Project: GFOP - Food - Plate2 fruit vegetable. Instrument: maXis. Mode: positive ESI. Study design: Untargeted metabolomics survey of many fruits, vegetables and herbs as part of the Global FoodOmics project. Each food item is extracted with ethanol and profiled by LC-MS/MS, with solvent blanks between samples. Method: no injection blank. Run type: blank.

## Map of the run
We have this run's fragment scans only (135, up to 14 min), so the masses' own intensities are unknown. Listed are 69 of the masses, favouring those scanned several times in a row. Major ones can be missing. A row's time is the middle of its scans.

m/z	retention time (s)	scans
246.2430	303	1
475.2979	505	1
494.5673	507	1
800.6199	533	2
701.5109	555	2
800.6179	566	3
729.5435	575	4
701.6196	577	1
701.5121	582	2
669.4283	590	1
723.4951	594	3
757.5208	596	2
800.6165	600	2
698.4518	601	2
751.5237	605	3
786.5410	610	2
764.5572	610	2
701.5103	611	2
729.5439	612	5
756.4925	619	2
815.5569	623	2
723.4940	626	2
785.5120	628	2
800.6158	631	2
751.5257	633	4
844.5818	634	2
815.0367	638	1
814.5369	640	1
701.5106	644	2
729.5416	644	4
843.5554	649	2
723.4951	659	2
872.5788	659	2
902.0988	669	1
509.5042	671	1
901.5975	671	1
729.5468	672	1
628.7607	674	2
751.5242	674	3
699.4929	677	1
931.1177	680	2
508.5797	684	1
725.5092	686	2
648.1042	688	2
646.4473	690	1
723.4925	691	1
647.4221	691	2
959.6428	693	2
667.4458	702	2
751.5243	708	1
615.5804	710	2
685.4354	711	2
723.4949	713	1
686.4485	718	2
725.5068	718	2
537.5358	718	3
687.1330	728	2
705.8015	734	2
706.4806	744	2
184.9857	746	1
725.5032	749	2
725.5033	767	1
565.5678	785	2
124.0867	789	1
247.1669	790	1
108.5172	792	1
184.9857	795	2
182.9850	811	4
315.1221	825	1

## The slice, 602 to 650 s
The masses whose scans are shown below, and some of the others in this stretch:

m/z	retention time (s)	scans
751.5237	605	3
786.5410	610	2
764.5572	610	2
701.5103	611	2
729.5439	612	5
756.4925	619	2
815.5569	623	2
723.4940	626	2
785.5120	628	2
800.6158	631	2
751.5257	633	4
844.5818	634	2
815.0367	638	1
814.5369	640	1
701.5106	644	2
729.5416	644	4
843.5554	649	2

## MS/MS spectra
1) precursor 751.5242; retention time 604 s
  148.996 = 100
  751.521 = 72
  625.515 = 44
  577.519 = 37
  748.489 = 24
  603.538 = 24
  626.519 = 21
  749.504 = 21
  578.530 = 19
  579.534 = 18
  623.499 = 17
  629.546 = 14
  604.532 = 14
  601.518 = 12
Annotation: The ion is C41H77NaO8P+. Estimated probability 0.99. Class: Glycerophospholipids.
Assigned peaks:
- 603.538 C39H71O4+
- 629.546 C39H74NaO4+
- 751.521 precursor

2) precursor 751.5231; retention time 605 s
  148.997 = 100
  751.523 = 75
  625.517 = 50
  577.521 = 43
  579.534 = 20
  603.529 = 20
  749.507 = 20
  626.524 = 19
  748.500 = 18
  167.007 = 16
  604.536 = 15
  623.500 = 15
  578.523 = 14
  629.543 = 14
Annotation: Ion C41H77NaO8P+, likely [M+Na]+ of C41H77O8P; structure open. Estimated probability 0.95. Class: Glycerophospholipids.
Assigned peaks:
- 148.997 C2H7NaO4P+
- 167.007 C2H9NaO5P+
- 577.521 C37H69O4+
- 626.524 C39H71NaO4+•
- 751.523 precursor

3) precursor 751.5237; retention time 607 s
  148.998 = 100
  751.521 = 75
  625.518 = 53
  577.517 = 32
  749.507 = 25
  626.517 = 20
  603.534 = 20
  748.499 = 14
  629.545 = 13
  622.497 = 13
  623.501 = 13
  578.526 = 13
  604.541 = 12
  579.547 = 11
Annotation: Ion C41H77NaO8P+, likely [M+Na]+ of C41H77O8P; structure open. Estimated probability 0.95.
Assigned peaks:
- 148.998 C2H7NaO4P+
- 579.547 C39H72NaO+
- 629.545 C39H74NaO4+
- 751.521 precursor

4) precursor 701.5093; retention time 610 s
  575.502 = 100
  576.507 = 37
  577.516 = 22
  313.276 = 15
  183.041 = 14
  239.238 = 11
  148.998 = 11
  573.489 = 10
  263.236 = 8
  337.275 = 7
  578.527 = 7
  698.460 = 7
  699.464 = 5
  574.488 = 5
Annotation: Tentatively 1-palmitoyl-2-linoleoyl-glycero-3-phosphoethanol, CCCCCC=CCC=CCCCCCCCC(=O)OC(COC(=O)CCCCCCCCCCCCCCC)COP(=O)(O)OCC or a related isomer (C39H73O8P, [M+H]+). Estimated probability 0.54.
Assigned peaks:
- 183.041 C5H12O5P+
- 239.238 C16H31O+
- 263.236 C18H31O+
- 337.275 C21H37O3+
- 573.489 C37H65O4+
- 575.502 C37H67O4+
- 577.516 C37H69O4+

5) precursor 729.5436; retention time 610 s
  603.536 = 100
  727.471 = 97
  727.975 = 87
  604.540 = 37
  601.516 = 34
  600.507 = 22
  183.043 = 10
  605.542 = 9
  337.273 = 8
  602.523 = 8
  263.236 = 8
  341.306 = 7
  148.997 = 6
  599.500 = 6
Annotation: Tentatively CCCCCC=CCC=CCCCCCCCC(=O)OC(COC(=O)CCCCCCCCCCCCCCCCC)COP(=O)(O)OCC or a related isomer (C41H77O8P, [M+H]+).

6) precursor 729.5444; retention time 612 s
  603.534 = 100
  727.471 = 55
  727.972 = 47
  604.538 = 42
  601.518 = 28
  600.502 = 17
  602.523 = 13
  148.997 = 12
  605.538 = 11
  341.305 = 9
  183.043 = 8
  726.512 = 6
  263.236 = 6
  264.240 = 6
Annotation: Tentatively CCCCCC=CCC=CCCCCCCCC(=O)OC(COC(=O)CCCCCCCCCCCCCCCCC)COP(=O)(O)OCC or a related isomer (C41H77O8P, [M+H]+). Estimated probability 0.62.
Assigned peaks:
- 183.043 C12H7O2+
- 263.236 C18H31O+
- 341.305 C21H41O3+
- 601.518 C39H69O4+
- 603.534 C39H71O4+

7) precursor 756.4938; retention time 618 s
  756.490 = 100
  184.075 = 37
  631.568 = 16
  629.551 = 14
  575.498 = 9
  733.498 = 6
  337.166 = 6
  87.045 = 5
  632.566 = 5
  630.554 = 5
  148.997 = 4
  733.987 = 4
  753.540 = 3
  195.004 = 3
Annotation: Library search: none. Formula: undetermined. Low-mass fragments fit 87.045 C4H7O2+.

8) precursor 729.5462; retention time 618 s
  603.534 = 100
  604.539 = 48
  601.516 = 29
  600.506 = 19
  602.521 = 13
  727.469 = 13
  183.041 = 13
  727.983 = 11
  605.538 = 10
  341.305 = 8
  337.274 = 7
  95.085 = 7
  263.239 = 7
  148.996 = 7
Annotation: Tentatively CCCCCC=CCC=CCCCCCCCC(=O)OC(COC(=O)CCCCCCCCCCCCCCCCC)COP(=O)(O)OCC or a related isomer (C41H77O8P, [M+H]+). Estimated probability 0.64.
Assigned peaks:
- 95.085 C7H11+
- 183.041 C5H12O5P+
- 337.274 C21H37O3+
- 341.305 C21H41O3+
- 601.516 C39H69O4+
- 603.534 C39H71O4+

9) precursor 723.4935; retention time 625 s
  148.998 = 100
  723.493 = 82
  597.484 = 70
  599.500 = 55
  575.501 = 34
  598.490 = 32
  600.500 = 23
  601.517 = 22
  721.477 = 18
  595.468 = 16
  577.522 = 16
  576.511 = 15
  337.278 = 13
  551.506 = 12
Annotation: Ion formula probably C41H72O8P+. This spectrum alone may not be enough to confirm it. Estimated probability 0.64.
Assigned peaks:
- 551.506 C35H67O4+
- 575.501 C37H67O4+
- 576.511 C37H68O4+•
- 577.522 C37H69O4+
- 599.500 C39H67O4+
- 601.517 C39H69O4+
- 723.493 precursor
Structure candidates for C41H71O8P [M+H]+, most likely first:
- 0.17 CCC=CCC=CCC=CCCCCCCCC(=O)OC(COC(=O)CCCCCCCC=CCC=CCCCCC)COP(=O)(O)OCC
- 0.83 none of these

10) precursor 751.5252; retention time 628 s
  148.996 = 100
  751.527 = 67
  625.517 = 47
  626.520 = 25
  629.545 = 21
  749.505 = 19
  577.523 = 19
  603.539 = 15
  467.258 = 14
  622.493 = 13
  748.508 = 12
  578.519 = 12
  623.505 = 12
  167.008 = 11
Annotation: The ion is C41H77NaO8P+.

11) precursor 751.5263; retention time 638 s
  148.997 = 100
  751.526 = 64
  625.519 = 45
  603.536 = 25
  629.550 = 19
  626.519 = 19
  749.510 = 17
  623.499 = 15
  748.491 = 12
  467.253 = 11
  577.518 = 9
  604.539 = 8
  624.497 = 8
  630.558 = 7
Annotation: Ion C41H77NaO8P+, likely [M+Na]+ of C41H77O8P; structure open. Estimated probability 0.96.
Assigned peaks:
- 148.997 C2H7NaO4P+
- 467.253 C23H41NaO6P+
- 603.536 C39H71O4+
- 629.550 C39H74NaO4+
- 751.526 precursor

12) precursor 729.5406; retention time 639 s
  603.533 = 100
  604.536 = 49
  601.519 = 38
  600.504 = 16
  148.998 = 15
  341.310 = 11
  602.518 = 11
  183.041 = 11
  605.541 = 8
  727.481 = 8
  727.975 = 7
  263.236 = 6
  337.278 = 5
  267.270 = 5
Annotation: Tentatively CCCCCC=CCC=CCCCCCCCC(=O)OC(COC(=O)CCCCCCCCCCCCCCCCC)COP(=O)(O)OCC or a related isomer (C41H77O8P, [M+H]+). Estimated probability 0.63.
Assigned peaks:
- 263.236 C18H31O+
- 267.270 C18H35O+
- 601.519 C39H69O4+
- 603.533 C39H71O4+

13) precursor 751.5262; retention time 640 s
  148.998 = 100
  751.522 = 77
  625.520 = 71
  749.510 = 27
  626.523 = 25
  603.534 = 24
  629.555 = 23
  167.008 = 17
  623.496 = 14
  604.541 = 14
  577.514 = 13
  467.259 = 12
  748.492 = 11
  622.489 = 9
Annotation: Ion C41H77NaO8P+, likely [M+Na]+ of C41H77O8P; structure open. Estimated probability 0.97.
Assigned peaks:
- 148.998 C2H7NaO4P+
- 167.008 C2H9NaO5P+
- 751.522 precursor

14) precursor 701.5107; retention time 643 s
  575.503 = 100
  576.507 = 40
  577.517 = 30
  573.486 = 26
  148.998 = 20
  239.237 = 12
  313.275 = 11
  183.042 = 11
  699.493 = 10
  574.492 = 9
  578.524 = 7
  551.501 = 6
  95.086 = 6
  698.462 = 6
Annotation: Tentatively 1-palmitoyl-2-linoleoyl-glycero-3-phosphoethanol, CCCCCC=CCC=CCCCCCCCC(=O)OC(COC(=O)CCCCCCCCCCCCCCC)COP(=O)(O)OCC or a related isomer (C39H73O8P, [M+H]+). Estimated probability 0.54.
Assigned peaks:
- 95.086 C7H11+
- 183.042 C5H12O5P+
- 239.237 C16H31O+
- 313.275 C19H37O3+
- 551.501 C35H67O4+
- 573.486 C37H65O4+
- 575.503 C37H67O4+
- 577.517 C37H69O4+

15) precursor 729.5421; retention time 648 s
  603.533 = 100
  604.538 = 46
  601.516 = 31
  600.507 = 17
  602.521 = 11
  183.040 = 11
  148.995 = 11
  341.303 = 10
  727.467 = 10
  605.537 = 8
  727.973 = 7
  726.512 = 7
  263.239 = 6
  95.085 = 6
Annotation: Tentatively CCCCCC=CCC=CCCCCCCCC(=O)OC(COC(=O)CCCCCCCCCCCCCCCCC)COP(=O)(O)OCC or a related isomer (C41H77O8P, [M+H]+). Estimated probability 0.63.
Assigned peaks:
- 95.085 C7H11+
- 601.516 C39H69O4+
- 603.533 C39H71O4+

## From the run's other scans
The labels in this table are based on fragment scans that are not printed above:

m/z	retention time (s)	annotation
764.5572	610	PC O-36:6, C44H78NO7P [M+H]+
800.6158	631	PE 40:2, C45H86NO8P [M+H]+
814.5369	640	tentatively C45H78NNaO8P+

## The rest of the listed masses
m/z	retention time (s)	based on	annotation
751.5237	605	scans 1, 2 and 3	probably C41H77O8P [M+Na]+
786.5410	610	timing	probably [M+Na]+ of the molecule that gives 764.5572 (PC O-36:6)
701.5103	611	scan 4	tentatively 1-palmitoyl-2-linoleoyl-glycero-3-phosphoethanol or an isomer, C39H73O8P [M+H]+
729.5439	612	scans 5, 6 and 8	tentatively CCCCCC=CCC=CCCCCCCCC(=O)OC(COC(=O)CCCCCCCCCCCCCCCCC)COP(=O)(O)OCC or an isomer, C41H77O8P [M+H]+
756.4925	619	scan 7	unknown
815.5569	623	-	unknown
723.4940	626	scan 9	tentatively C41H72O8P+
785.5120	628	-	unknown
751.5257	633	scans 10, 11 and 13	probably C41H77O8P [M+Na]+
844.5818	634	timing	probably [M+2Na-H]+ of the molecule that gives 800.6158 (PE 40:2)
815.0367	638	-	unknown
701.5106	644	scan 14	tentatively 1-palmitoyl-2-linoleoyl-glycero-3-phosphoethanol or an isomer, C39H73O8P [M+H]+
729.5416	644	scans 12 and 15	tentatively CCCCCC=CCC=CCCCCCCCC(=O)OC(COC(=O)CCCCCCCCCCCCCCCCC)COP(=O)(O)OCC or an isomer, C41H77O8P [M+H]+
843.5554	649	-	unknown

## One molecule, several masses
- At 610 s, 2 masses probably come from one molecule, PC O-36:6 (C44H78NO7P): 764.5572 [M+H]+ and 786.5410 [M+Na]+.
- At 631 s, 2 masses probably come from one molecule, PE 40:2 (C45H86NO8P): 800.6158 [M+H]+ and 844.5818 [M+2Na-H]+.